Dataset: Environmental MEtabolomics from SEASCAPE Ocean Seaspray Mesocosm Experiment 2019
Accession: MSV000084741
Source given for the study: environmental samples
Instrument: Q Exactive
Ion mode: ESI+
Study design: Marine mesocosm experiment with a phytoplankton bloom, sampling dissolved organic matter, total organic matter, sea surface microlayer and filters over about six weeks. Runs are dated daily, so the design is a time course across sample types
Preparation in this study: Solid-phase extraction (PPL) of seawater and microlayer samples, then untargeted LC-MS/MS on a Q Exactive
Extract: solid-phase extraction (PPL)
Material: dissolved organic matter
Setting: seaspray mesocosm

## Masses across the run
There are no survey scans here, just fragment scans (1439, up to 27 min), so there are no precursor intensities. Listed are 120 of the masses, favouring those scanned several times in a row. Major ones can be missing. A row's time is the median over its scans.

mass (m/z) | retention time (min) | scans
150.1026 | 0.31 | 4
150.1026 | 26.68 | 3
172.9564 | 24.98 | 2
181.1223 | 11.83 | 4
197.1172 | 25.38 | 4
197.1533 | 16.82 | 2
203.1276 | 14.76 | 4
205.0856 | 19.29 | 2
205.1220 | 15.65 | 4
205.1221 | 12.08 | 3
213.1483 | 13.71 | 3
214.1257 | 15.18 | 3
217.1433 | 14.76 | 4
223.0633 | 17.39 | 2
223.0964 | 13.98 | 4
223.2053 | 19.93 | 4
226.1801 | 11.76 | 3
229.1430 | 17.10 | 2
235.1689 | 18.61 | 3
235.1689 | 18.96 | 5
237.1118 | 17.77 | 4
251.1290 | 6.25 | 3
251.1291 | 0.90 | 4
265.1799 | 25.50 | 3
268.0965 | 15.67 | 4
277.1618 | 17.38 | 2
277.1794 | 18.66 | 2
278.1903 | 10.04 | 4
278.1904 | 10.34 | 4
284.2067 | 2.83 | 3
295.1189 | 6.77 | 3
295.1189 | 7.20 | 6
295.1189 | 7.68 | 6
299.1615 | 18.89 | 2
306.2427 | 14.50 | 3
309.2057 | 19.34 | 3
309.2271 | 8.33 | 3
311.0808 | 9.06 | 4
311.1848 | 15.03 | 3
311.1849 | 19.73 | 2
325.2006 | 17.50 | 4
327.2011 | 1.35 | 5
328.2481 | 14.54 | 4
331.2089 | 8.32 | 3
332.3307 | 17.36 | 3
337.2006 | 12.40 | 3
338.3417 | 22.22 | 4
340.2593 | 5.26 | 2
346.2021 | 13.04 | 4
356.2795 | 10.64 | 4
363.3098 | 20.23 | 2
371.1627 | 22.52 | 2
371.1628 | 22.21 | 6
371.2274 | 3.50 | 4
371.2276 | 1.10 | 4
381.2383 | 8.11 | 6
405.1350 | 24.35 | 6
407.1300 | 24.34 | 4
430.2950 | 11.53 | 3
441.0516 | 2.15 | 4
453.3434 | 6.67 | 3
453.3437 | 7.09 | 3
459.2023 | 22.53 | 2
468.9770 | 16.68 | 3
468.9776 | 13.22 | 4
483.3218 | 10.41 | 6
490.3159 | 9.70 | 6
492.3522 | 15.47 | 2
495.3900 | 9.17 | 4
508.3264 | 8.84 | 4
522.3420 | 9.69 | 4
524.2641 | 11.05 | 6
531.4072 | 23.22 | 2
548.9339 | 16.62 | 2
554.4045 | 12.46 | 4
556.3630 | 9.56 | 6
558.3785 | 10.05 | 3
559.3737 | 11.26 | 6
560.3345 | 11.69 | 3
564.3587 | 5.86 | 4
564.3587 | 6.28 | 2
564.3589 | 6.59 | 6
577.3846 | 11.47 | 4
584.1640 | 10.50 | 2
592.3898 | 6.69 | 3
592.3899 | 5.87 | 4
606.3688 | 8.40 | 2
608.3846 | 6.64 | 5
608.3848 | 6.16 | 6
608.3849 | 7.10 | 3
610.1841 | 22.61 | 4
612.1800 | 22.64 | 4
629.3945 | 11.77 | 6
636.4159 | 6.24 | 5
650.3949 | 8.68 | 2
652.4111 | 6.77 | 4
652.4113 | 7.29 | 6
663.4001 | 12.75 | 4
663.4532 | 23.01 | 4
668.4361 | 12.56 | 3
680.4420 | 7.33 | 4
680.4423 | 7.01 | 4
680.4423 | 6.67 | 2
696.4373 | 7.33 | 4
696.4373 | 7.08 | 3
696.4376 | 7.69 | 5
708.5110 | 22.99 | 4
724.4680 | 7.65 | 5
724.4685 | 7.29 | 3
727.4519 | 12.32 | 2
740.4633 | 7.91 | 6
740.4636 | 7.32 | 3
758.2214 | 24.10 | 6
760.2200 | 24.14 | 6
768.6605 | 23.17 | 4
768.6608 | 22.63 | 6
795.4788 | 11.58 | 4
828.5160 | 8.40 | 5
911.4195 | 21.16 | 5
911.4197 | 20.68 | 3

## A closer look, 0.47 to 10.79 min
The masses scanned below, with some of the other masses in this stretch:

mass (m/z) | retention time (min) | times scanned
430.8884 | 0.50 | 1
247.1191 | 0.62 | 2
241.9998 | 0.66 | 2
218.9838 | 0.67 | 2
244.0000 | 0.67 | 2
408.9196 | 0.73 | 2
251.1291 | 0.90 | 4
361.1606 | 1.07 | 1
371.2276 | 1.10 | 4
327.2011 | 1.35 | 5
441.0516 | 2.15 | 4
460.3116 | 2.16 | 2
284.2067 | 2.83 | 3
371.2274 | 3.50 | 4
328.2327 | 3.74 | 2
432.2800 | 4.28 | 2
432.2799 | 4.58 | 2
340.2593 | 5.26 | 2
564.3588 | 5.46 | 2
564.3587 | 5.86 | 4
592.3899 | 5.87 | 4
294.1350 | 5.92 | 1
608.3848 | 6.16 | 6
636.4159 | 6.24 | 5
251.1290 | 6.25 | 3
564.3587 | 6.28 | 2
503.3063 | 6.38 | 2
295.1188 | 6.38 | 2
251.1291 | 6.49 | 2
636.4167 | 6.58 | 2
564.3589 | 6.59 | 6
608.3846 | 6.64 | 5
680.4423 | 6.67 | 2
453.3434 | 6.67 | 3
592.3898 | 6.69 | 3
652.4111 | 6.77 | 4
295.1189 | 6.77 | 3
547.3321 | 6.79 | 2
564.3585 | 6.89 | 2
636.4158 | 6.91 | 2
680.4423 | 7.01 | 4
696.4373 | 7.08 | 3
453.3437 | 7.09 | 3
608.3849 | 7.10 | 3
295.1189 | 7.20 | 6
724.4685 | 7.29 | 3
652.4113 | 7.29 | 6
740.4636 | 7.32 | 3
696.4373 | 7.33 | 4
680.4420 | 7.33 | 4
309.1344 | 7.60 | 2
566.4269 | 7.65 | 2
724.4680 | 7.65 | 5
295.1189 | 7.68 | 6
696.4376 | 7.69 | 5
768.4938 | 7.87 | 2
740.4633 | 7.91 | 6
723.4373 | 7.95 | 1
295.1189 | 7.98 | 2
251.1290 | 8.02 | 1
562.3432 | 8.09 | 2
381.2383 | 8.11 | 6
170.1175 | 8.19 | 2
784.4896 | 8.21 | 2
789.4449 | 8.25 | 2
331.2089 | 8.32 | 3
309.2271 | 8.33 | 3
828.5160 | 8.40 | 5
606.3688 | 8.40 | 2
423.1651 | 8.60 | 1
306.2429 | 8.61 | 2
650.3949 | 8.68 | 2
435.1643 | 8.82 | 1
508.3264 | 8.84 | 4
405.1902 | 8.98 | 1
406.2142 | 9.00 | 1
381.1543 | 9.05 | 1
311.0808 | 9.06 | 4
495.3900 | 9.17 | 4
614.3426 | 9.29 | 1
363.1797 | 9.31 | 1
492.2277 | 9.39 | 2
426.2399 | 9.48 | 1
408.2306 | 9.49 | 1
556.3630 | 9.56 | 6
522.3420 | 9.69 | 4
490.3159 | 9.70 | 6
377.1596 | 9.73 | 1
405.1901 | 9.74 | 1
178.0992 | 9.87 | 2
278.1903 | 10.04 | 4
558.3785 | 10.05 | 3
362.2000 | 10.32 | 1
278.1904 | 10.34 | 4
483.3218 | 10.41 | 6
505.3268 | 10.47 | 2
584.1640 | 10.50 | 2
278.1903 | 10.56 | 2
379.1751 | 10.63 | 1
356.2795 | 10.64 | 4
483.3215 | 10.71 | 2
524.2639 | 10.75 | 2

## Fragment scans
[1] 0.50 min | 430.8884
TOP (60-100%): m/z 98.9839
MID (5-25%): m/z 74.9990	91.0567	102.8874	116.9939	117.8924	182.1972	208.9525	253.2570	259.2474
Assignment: Reads as inorganic or metal-containing ion. A better scan would help confirm this. Estimated probability 0.74.

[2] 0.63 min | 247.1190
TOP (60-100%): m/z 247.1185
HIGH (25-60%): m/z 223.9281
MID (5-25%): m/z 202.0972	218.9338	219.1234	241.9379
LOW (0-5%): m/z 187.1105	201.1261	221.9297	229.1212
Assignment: Ion formula C12H15N4O2+; adduct and structure open. A better scan would help confirm this.

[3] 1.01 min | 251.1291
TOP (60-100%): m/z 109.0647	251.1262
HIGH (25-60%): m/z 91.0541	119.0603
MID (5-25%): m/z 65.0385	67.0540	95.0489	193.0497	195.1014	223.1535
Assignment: Low-mass fragments fit 119.0603 C7H7N2+, 109.0647 C7H9O+, 95.0489 C6H7O+, 91.0541 C7H7+, 67.0540 C5H7+, 65.0385 C5H5+.

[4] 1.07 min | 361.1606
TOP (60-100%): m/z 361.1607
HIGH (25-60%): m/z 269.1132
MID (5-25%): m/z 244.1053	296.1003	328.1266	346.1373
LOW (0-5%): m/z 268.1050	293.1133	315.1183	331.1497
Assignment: Ion C15H25N2O8+, likely [M+H]+ of C15H24N2O8; structure open. Estimated probability 0.97. Class: Carboxylic acids and derivatives.
Peaks: 361.1607: precursor; 346.1373: C14H22N2O8+•; 331.1497: C14H23N2O7+; 328.1266: C14H20N2O7+•; 315.1183: C13H19N2O7+; 296.1003: C13H16N2O6+•; 293.1133: C14H17N2O5+; 269.1132: C12H17N2O5+; 268.1050: C12H16N2O5+•; 244.1053: C10H16N2O5+•

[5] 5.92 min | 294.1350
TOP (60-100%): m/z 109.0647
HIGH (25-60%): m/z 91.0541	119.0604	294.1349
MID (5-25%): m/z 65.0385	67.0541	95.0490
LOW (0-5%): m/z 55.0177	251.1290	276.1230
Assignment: Tentative composition C16H16N5O+. Estimated probability 0.61.
Peaks: 294.1349: precursor; 119.0604: C7H7N2+; 109.0647: C7H9O+; 95.0490: C6H7O+; 91.0541: C7H7+; 67.0541: C5H7+; 65.0385: C5H5+

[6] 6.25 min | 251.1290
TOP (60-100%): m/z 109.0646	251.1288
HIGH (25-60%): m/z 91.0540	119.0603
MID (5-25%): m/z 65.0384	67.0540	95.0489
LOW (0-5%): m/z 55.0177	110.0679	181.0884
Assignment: Low-mass fragments fit 119.0603 C7H7N2+, 109.0646 C7H9O+, 95.0489 C6H7O+, 91.0540 C7H7+, 67.0540 C5H7+, 65.0384 C5H5+.

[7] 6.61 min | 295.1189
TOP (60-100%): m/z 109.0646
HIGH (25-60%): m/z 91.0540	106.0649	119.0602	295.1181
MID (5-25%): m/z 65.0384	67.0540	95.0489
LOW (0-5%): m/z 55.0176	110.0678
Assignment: Ion C16H15N4O2+, likely [M+H]+ of C16H14N4O2; structure open. Estimated probability 0.80.
Peaks: 295.1181: precursor; 119.0602: C7H7N2+; 109.0646: C7H9O+; 106.0649: C7H8N+; 95.0489: C6H7O+; 91.0540: C7H7+; 67.0540: C5H7+; 65.0384: C5H5+

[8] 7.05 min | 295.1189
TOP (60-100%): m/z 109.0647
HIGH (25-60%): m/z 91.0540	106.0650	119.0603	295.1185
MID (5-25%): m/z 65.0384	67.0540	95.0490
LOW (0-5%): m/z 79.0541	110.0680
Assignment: Ion C16H15N4O2+, likely [M+H]+ of C16H14N4O2; structure open. Estimated probability 0.80.
Peaks: 295.1185: precursor; 119.0603: C7H7N2+; 109.0647: C7H9O+; 106.0650: C7H8N+; 95.0490: C6H7O+; 91.0540: C7H7+; 67.0540: C5H7+; 65.0384: C5H5+

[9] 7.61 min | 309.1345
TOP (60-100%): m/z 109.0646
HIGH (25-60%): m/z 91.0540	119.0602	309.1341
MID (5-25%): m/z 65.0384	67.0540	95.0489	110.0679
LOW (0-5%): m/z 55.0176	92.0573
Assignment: Ion C17H17N4O2+, likely [M+H]+ of C17H16N4O2; structure open. Estimated probability 0.87.
Peaks: 309.1341: precursor; 119.0602: C7H7N2+; 109.0646: C7H9O+; 95.0489: C6H7O+; 91.0540: C7H7+; 67.0540: C5H7+; 65.0384: C5H5+

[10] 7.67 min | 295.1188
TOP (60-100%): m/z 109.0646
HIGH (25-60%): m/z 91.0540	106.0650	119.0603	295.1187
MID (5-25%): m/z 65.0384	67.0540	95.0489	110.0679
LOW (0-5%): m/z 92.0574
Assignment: Ion C16H15N4O2+, likely [M+H]+ of C16H14N4O2; structure open. Estimated probability 0.80.
Peaks: 295.1187: precursor; 119.0603: C7H7N2+; 109.0646: C7H9O+; 106.0650: C7H8N+; 95.0489: C6H7O+; 91.0540: C7H7+; 67.0540: C5H7+; 65.0384: C5H5+

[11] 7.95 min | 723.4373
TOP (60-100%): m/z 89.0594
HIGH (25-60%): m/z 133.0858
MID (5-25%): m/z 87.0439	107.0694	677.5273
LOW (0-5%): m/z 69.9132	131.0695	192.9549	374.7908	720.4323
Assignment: Tentative composition C32H67O17+. Another ion of the same compound would help confirm this. Estimated probability 0.74.
Peaks: 133.0858: C6H13O3+; 131.0695: C6H11O3+; 107.0694: C4H11O3+; 89.0594: C4H9O2+; 87.0439: C4H7O2+

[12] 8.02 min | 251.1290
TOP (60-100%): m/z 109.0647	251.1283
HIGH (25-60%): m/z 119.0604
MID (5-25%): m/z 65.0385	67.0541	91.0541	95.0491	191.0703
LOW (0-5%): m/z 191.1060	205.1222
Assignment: Low-mass fragments fit 119.0604 C7H7N2+, 109.0647 C7H9O+, 95.0491 C6H7O+, 91.0541 C7H7+, 67.0541 C5H7+, 65.0385 C5H5+.

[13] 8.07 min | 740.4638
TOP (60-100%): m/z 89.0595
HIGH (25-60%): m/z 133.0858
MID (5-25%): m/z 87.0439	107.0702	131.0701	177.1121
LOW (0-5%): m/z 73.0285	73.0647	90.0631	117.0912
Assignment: [M+NH4]+ of C32H66O17, probably HO-PEG16-OH, OCCOCCOCCOCCOCCOCCOCCOCCOCCOCCOCCOCCOCCOCCOCCOCCO. Estimated probability 0.84. Class: Organooxygen compounds.
Structure candidates for C32H66O17 [M+NH4]+, most likely first: HO-PEG16-OH, OCCOCCOCCOCCOCCOCCOCCOCCOCCOCCOCCOCCOCCOCCOCCOCCO (0.84); other (0.16)
Peaks: 177.1121: C8H17O4+; 133.0858: C6H13O3+; 131.0701: C6H11O3+; 107.0702: C4H11O3+; 89.0595: C4H9O2+; 87.0439: C4H7O2+

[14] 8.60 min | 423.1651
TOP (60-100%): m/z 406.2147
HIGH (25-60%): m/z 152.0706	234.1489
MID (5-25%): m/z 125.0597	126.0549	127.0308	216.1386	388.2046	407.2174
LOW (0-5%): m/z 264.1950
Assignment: Low-mass fragments fit 152.0706 C8H10NO2+, 126.0549 C6H8NO2+, 125.0597 C7H9O2+.

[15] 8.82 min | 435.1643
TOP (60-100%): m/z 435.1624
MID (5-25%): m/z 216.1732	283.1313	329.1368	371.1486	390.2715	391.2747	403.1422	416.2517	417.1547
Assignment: Ion formula C22H27O9+; adduct and structure open. Estimated probability 0.91.
Peaks: 435.1624: precursor; 417.1547: C22H25O8+; 371.1486: C21H23O6+; 329.1368: C19H21O5+; 283.1313: C18H19O3+

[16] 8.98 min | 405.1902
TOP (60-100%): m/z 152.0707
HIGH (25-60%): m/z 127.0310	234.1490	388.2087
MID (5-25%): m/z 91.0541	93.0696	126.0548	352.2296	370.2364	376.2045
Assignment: Low-mass fragments fit 152.0707 C8H10NO2+, 126.0548 C6H8NO2+, 93.0696 C7H9+, 91.0541 C7H7+.

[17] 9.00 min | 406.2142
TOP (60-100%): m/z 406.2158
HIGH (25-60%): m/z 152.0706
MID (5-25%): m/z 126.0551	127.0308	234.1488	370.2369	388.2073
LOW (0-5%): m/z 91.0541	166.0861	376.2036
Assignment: Losses from the precursor: CH2O to 376.2036, HCl to 370.2369. Low-mass fragments fit 152.0706 C8H10NO2+, 126.0551 C6H8NO2+, 91.0541 C7H7+.

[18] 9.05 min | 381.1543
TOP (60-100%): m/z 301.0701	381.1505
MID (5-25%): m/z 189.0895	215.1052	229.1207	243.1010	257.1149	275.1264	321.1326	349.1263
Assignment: Losses from the precursor: C2H4O2 to 321.1326.

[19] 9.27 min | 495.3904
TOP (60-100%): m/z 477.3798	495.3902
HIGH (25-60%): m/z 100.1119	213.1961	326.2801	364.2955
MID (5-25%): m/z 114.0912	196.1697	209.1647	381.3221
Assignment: Ion C27H51N4O4+, likely [M+H]+ of C27H50N4O4; structure open. Estimated probability 0.88. Class: Lactams.
Peaks: 495.3902: precursor; 477.3798: C27H49N4O3+; 381.3221: C21H41N4O2+; 364.2955: C21H38N3O2+; 326.2801: C18H36N3O2+; 213.1961: C12H25N2O+; 209.1647: C12H21N2O+; 196.1697: C12H22NO+; 114.0912: C6H12NO+; 100.1119: C6H14N+

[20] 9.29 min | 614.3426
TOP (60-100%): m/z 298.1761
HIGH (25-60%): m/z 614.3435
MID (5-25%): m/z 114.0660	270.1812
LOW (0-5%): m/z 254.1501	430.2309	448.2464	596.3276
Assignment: Tentative formulas, best first: C33H48N3O8+, score 0.28. Low-mass fragments fit 114.0660 C4H8N3O+.

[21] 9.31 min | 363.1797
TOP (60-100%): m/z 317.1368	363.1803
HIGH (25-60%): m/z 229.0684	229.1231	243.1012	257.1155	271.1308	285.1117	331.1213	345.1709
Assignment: Ion C20H27O6+, likely [M+H]+ of C20H26O6; structure open. Estimated probability 0.75.
Peaks: 363.1803: precursor; 317.1368: C18H21O5+; 285.1117: C17H17O4+; 243.1012: C15H15O3+

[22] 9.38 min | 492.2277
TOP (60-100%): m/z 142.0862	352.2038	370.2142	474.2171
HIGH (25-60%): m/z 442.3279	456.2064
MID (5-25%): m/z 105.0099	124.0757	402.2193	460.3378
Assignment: Losses from the precursor: H2O to 474.2171, 2 H2O to 456.2064. Low-mass fragments fit 142.0862 C7H12NO2+, 124.0757 C7H10NO+.

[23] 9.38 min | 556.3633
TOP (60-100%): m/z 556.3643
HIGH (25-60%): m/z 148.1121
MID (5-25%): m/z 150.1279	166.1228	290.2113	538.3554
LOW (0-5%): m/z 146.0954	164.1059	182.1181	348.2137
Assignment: Low-mass fragments fit 166.1228 C10H16NO+, 150.1279 C10H16N+, 148.1121 C10H14N+.

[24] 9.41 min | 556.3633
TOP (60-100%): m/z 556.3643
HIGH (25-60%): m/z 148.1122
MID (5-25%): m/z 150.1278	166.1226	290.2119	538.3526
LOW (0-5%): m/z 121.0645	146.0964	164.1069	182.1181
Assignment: Formula only (level 4): ion C33H50NO6+; adduct uncertain.
Peaks: 556.3643: precursor; 538.3526: C33H48NO5+; 290.2119: C18H28NO2+; 182.1181: C10H16NO2+; 166.1226: C10H16NO+; 164.1069: C10H14NO+; 150.1278: C10H16N+; 148.1122: C10H14N+; 146.0964: C10H12N+; 121.0645: C8H9O+

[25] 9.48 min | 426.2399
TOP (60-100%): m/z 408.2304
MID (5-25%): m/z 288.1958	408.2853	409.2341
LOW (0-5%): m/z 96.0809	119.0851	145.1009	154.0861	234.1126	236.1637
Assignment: [M+H]+ of C23H36ClNO4; best candidate, uncertain: CC(=CCC1CCCC2(CCCC2C(C)C=CC(O)C=C(Cl)CCO)N1)C(=O)O. Estimated probability 0.51.
Structure candidates for C23H36ClNO4 [M+H]+, most likely first: CC(=CCC1CCCC2(CCCC2C(C)C=CC(O)C=C(Cl)CCO)N1)C(=O)O (0.51); other (0.49)
Peaks: 408.2304: C23H35ClNO3+; 288.1958: C18H26NO2+

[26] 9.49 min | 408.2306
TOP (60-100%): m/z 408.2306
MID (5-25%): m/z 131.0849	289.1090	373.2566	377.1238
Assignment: Tentative composition C23H35ClNO3+. Another ion of the same compound would help confirm this.

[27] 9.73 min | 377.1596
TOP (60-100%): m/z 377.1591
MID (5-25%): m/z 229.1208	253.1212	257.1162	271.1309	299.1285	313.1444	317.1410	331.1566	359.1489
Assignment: Ion C20H25O7+, likely [M+H]+ of C20H24O7; structure open. Estimated probability 0.84.
Structure candidates for C20H24O7 [M+H]+, most likely first: COC(=O)C1C2C3(C)C(=O)CC(O)C2(OC3=O)C2CCC3(C)CC12CC3=O (0.05); CC1C(=O)OC2CC34C5CC(C(C)(C)C)C36CC(=O)OC6OC4(C(=O)O5)C21 (0.04); CC1C(=O)OC2CC34C5CC(C(C)(C)C)C36C=COC6OC4(C(=O)O5)C21O (0.03); other (0.88)
Peaks: 377.1591: precursor; 359.1489: C20H23O6+; 313.1444: C19H21O4+; 299.1285: C18H19O4+; 257.1162: C16H17O3+; 253.1212: C17H17O2+

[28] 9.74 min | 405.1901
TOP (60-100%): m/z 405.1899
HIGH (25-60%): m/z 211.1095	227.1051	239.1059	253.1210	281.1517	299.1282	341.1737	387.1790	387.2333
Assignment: Ion C22H29O7+, likely [M+H]+ of C22H28O7; structure open.

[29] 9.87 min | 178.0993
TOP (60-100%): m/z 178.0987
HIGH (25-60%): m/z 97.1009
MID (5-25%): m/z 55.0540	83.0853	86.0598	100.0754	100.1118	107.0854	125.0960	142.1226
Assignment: [M+H]+ of C8H16ClNO; best candidate, uncertain: 8-chlorooctanamide, NC(=O)CCCCCCCCl. Estimated probability 0.64. Class: Fatty Acyls.
Structure candidates for C8H16ClNO [M+H]+, most likely first: 8-chlorooctanamide, NC(=O)CCCCCCCCl (0.64); other (0.36)
Peaks: 178.0987: precursor; 142.1226: C8H16NO+; 100.1118: C6H14N+; 100.0754: C5H10NO+; 97.1009: C7H13+; 86.0598: C4H8NO+; 83.0853: C6H11+; 55.0540: C4H7+

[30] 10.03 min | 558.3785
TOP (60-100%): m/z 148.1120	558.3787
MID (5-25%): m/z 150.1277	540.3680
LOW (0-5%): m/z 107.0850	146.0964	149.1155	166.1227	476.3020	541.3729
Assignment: Tentative composition C33H52NO6+. Another ion of the same compound would help confirm this. Estimated probability 0.84.
Peaks: 558.3787: precursor; 540.3680: C33H50NO5+; 166.1227: C10H16NO+; 150.1277: C10H16N+; 148.1120: C10H14N+; 146.0964: C10H12N+

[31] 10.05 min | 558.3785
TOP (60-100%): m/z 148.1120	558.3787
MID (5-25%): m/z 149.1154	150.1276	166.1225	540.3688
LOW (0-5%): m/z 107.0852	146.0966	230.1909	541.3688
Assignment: Tentative composition C33H52NO6+. Another ion of the same compound would help confirm this. Estimated probability 0.81.
Peaks: 558.3787: precursor; 540.3688: C33H50NO5+; 166.1225: C10H16NO+; 150.1276: C10H16N+; 148.1120: C10H14N+

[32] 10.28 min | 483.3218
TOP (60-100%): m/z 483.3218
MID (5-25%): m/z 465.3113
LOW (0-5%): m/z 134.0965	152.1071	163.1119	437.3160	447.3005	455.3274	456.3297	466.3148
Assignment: Tentative composition C29H43N2O4+. Estimated probability 0.89.
Peaks: 483.3218: precursor; 465.3113: C29H41N2O3+; 455.3274: C28H43N2O3+; 447.3005: C29H39N2O2+; 437.3160: C28H41N2O2+; 163.1119: C11H15O+; 152.1071: C9H14NO+; 134.0965: C9H12N+

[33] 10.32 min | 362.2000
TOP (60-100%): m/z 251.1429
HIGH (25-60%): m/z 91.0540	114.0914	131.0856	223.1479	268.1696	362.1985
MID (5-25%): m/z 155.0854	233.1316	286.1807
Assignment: Low-mass fragments fit 155.0854 C12H11+, 131.0856 C10H11+, 114.0914 C6H12NO+, 91.0540 C7H7+.

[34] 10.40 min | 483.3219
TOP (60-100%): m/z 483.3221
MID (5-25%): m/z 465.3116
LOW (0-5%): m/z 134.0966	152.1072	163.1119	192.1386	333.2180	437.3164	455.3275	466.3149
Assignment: Tentative composition C29H43N2O4+. Estimated probability 0.89.
Peaks: 483.3221: precursor; 465.3116: C29H41N2O3+; 455.3275: C28H43N2O3+; 437.3164: C28H41N2O2+; 333.2180: C19H29N2O3+; 192.1386: C12H18NO+; 163.1119: C11H15O+; 152.1072: C9H14NO+; 134.0966: C9H12N+

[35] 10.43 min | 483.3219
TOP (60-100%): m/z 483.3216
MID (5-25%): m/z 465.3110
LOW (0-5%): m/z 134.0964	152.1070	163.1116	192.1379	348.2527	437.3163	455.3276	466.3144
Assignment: Tentative composition C29H43N2O4+. Estimated probability 0.89.
Peaks: 483.3216: precursor; 465.3110: C29H41N2O3+; 455.3276: C28H43N2O3+; 437.3163: C28H41N2O2+; 348.2527: C21H34NO3+; 192.1379: C12H18NO+; 163.1116: C11H15O+; 152.1070: C9H14NO+; 134.0964: C9H12N+

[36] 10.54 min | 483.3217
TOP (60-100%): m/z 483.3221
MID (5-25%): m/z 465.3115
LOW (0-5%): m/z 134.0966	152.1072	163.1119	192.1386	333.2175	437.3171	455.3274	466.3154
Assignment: Ion formula C29H43N2O4+; adduct and structure open. Estimated probability 0.99.
Peaks: 483.3221: precursor; 465.3115: C29H41N2O3+; 455.3274: C28H43N2O3+; 437.3171: C28H41N2O2+; 333.2175: C19H29N2O3+; 192.1386: C12H18NO+; 163.1119: C11H15O+; 152.1072: C9H14NO+; 134.0966: C9H12N+

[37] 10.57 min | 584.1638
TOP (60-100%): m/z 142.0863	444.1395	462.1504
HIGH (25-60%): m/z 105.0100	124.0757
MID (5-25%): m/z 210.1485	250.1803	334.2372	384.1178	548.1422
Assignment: Losses from the precursor: 2 H2O to 548.1422. Low-mass fragments fit 142.0863 C7H12NO2+, 124.0757 C7H10NO+.

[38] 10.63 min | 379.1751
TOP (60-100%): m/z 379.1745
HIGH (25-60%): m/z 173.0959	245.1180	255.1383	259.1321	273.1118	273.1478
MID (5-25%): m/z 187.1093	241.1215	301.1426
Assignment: Ion C20H27O7+, likely [M+H]+ of C20H26O7; structure open. Estimated probability 0.92.
Structure candidates for C20H26O7 [M+H]+, most likely first: Chaparrinone, CC1=CC(=O)C(O)C2(C)C1CC1OC(=O)CC3C(C)C(O)C4(O)OCC13C42 (0.33); C=C(C)C1(O)OC2CC3(C)OC(=CC3=O)C(C)C(OC)C3OC(=O)C1(C)C23 (0.04); other (0.63)
Peaks: 379.1745: precursor; 301.1426: C18H21O4+; 273.1478: C17H21O3+; 273.1118: C16H17O4+; 259.1321: C16H19O3+; 255.1383: C17H19O2+; 245.1180: C15H17O3+; 241.1215: C16H17O2+; 173.0959: C12H13O+

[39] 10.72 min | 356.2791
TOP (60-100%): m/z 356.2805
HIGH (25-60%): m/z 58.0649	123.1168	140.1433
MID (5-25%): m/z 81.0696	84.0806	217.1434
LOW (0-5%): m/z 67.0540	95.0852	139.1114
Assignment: Ion C20H38NO4+, likely [M+H]+ of C20H37NO4; structure open. Estimated probability 0.97. Class: Fatty Acyls.
Structure candidates for C20H37NO4 [M+H]+, most likely first: COC(=O)CCCCCCCCC(=O)OC1CC(C)(C)NC(C)(C)C1 (in silico) (0.18); CC1(C)CC(OC(=O)CCCCCCCCCC(=O)O)CC(C)(C)N1 (in silico) (0.03); other (0.79)
Peaks: 356.2805: precursor; 217.1434: C11H21O4+; 140.1433: C9H18N+; 123.1168: C9H15+; 95.0852: C7H11+; 84.0806: C5H10N+; 81.0696: C6H9+; 58.0649: C3H8N+

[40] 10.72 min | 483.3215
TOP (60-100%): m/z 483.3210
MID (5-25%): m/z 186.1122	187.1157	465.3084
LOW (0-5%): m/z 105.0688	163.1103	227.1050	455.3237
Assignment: Ion formula C29H43N2O4+; adduct and structure open. A better scan would help confirm this. Estimated probability 0.97.
Peaks: 483.3210: precursor; 465.3084: C29H41N2O3+; 186.1122: C9H16NO3+; 105.0688: C8H9+

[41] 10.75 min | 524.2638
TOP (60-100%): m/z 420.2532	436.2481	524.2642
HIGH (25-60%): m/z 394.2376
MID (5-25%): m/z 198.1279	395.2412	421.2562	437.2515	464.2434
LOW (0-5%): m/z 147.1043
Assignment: Tentative composition C30H38NO7+. Estimated probability 0.69.
Peaks: 524.2642: precursor; 464.2434: C28H34NO5+; 436.2481: C27H34NO4+; 420.2532: C27H34NO3+; 394.2376: C25H32NO3+; 198.1279: C14H16N+

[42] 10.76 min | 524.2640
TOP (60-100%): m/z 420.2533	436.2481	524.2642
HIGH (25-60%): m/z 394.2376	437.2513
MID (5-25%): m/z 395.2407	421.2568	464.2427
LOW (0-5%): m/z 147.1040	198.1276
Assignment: Tentative composition C30H38NO7+. Estimated probability 0.69.
Peaks: 524.2642: precursor; 464.2427: C28H34NO5+; 436.2481: C27H34NO4+; 420.2533: C27H34NO3+; 394.2376: C25H32NO3+; 198.1276: C14H16N+

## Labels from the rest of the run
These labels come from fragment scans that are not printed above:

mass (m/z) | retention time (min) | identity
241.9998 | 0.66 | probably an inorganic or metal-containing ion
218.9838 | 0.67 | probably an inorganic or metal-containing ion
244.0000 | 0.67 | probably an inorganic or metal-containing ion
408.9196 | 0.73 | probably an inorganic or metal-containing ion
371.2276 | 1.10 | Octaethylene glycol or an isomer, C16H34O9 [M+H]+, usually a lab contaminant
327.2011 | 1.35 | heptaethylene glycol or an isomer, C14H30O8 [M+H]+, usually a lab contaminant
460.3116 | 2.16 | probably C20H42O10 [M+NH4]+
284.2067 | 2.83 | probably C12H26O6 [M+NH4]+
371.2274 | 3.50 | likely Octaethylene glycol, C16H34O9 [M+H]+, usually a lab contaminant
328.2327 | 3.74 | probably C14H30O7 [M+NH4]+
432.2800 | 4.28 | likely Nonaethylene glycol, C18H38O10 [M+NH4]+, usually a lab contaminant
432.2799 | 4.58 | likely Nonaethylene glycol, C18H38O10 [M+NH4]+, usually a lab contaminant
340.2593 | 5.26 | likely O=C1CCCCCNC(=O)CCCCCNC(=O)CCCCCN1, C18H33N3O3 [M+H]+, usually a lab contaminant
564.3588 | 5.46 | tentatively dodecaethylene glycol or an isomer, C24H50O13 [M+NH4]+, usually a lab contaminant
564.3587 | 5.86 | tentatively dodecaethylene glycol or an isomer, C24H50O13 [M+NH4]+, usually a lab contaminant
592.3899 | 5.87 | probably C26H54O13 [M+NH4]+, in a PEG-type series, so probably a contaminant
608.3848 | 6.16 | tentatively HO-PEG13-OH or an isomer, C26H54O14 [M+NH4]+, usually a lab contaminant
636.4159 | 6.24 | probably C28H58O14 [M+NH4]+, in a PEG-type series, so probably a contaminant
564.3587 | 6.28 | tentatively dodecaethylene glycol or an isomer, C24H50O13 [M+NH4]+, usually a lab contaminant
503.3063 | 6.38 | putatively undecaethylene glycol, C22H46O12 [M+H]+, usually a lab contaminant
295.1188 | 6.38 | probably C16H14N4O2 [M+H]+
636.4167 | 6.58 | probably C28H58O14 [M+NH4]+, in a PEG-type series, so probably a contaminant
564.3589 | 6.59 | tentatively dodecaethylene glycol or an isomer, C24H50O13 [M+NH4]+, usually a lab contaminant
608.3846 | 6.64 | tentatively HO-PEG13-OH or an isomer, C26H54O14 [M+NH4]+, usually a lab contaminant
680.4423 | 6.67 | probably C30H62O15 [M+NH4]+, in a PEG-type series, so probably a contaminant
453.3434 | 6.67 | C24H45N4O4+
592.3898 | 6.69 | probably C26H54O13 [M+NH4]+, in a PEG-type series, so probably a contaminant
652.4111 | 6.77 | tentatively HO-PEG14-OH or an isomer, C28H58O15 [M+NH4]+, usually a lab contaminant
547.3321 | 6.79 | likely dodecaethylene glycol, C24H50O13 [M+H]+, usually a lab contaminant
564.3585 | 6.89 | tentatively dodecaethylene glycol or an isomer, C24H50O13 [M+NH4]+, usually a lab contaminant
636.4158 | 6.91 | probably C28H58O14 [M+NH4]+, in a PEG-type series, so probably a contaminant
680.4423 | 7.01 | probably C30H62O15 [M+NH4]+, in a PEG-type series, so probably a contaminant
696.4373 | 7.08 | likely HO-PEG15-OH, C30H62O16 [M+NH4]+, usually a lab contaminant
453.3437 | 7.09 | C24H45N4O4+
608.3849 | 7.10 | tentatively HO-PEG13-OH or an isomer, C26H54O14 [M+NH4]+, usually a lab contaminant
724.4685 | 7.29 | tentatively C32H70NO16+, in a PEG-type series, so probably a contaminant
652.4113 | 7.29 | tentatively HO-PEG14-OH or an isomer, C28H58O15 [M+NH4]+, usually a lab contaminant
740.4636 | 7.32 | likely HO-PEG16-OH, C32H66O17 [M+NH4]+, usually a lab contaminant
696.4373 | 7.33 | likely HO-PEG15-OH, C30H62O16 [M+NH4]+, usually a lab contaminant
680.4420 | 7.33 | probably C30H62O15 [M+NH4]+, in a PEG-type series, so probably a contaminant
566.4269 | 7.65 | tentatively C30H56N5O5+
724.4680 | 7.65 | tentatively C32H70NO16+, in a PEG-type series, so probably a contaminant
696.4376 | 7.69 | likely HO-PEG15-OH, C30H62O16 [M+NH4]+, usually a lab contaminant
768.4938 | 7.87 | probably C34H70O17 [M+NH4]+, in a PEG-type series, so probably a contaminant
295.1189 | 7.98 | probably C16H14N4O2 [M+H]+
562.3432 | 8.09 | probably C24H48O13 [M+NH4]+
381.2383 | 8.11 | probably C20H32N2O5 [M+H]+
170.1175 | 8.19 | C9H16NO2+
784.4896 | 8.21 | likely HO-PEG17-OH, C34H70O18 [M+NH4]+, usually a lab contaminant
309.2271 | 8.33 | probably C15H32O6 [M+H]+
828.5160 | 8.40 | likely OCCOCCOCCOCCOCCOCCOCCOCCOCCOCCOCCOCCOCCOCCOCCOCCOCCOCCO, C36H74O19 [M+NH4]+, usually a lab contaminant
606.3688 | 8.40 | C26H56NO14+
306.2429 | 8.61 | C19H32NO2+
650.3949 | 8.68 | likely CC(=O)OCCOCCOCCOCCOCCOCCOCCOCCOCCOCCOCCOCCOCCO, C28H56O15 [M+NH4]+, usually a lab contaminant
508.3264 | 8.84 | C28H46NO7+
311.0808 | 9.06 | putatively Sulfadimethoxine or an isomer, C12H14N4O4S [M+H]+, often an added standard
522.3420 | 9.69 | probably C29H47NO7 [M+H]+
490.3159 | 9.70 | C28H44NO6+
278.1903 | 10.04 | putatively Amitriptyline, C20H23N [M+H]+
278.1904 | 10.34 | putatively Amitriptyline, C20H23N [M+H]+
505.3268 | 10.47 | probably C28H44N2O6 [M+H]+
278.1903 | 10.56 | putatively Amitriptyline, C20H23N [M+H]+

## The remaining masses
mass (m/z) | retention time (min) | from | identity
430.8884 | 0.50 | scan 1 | probably an inorganic or metal-containing ion
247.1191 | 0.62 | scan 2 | probably C12H15N4O2+
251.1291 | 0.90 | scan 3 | not assigned
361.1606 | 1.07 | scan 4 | probably C15H24N2O8 [M+H]+
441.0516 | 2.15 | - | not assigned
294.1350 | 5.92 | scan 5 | tentatively C16H16N5O+
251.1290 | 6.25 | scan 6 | not assigned
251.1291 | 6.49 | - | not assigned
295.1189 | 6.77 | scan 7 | probably C16H14N4O2 [M+H]+
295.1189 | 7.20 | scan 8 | probably C16H14N4O2 [M+H]+
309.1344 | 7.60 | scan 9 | probably C17H16N4O2 [M+H]+
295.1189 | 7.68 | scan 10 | probably C16H14N4O2 [M+H]+
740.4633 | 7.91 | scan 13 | likely HO-PEG16-OH, C32H66O17 [M+NH4]+, usually a lab contaminant
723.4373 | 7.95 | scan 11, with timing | probably [M+H]+ of the molecule that gives 740.4633 (likely HO-PEG16-OH), usually a lab contaminant
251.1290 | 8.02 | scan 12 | not assigned
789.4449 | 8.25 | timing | probably [M+Na]+ of the molecule that gives 784.4896 (likely HO-PEG17-OH), usually a lab contaminant
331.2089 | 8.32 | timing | probably [M+Na]+ of the molecule that gives 309.2271 (C15H32O6)
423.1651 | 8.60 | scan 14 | not assigned
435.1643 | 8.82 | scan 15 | C22H27O9+
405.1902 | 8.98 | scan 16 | not assigned
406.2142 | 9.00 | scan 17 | not assigned
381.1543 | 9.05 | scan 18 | not assigned
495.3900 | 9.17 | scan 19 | probably C27H50N4O4 [M+H]+
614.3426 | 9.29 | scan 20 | not assigned
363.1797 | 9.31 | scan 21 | probably C20H26O6 [M+H]+
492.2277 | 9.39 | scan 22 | not assigned
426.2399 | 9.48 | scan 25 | tentatively CC(=CCC1CCCC2(CCCC2C(C)C=CC(O)C=C(Cl)CCO)N1)C(=O)O, C23H36ClNO4 [M+H]+
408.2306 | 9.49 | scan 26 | tentatively C23H35ClNO3+
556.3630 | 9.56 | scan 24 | C33H50NO6+
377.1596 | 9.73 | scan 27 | probably C20H24O7 [M+H]+
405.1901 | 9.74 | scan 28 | probably C22H28O7 [M+H]+
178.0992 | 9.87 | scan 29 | tentatively 8-chlorooctanamide, C8H16ClNO [M+H]+
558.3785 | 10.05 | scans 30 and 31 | tentatively C33H52NO6+
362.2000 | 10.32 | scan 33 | not assigned
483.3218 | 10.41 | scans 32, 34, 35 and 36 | tentatively C29H43N2O4+
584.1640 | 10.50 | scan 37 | not assigned
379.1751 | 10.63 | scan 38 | probably C20H26O7 [M+H]+
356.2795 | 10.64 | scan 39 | probably C20H37NO4 [M+H]+
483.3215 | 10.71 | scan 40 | probably C29H43N2O4+
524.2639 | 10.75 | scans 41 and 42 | tentatively C30H38NO7+

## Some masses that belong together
- At 7.91 min, 2 masses probably come from one molecule, likely HO-PEG16-OH (C32H66O17), usually a lab contaminant: 740.4633 [M+NH4]+ and 723.4373 [M+H]+.
- At 8.21 min, 2 masses probably come from one molecule, likely HO-PEG17-OH (C34H70O18), usually a lab contaminant: 784.4896 [M+NH4]+ and 789.4449 [M+Na]+.
- At 8.33 min, 2 masses probably come from one molecule, C15H32O6: 309.2271 [M+H]+ and 331.2089 [M+Na]+.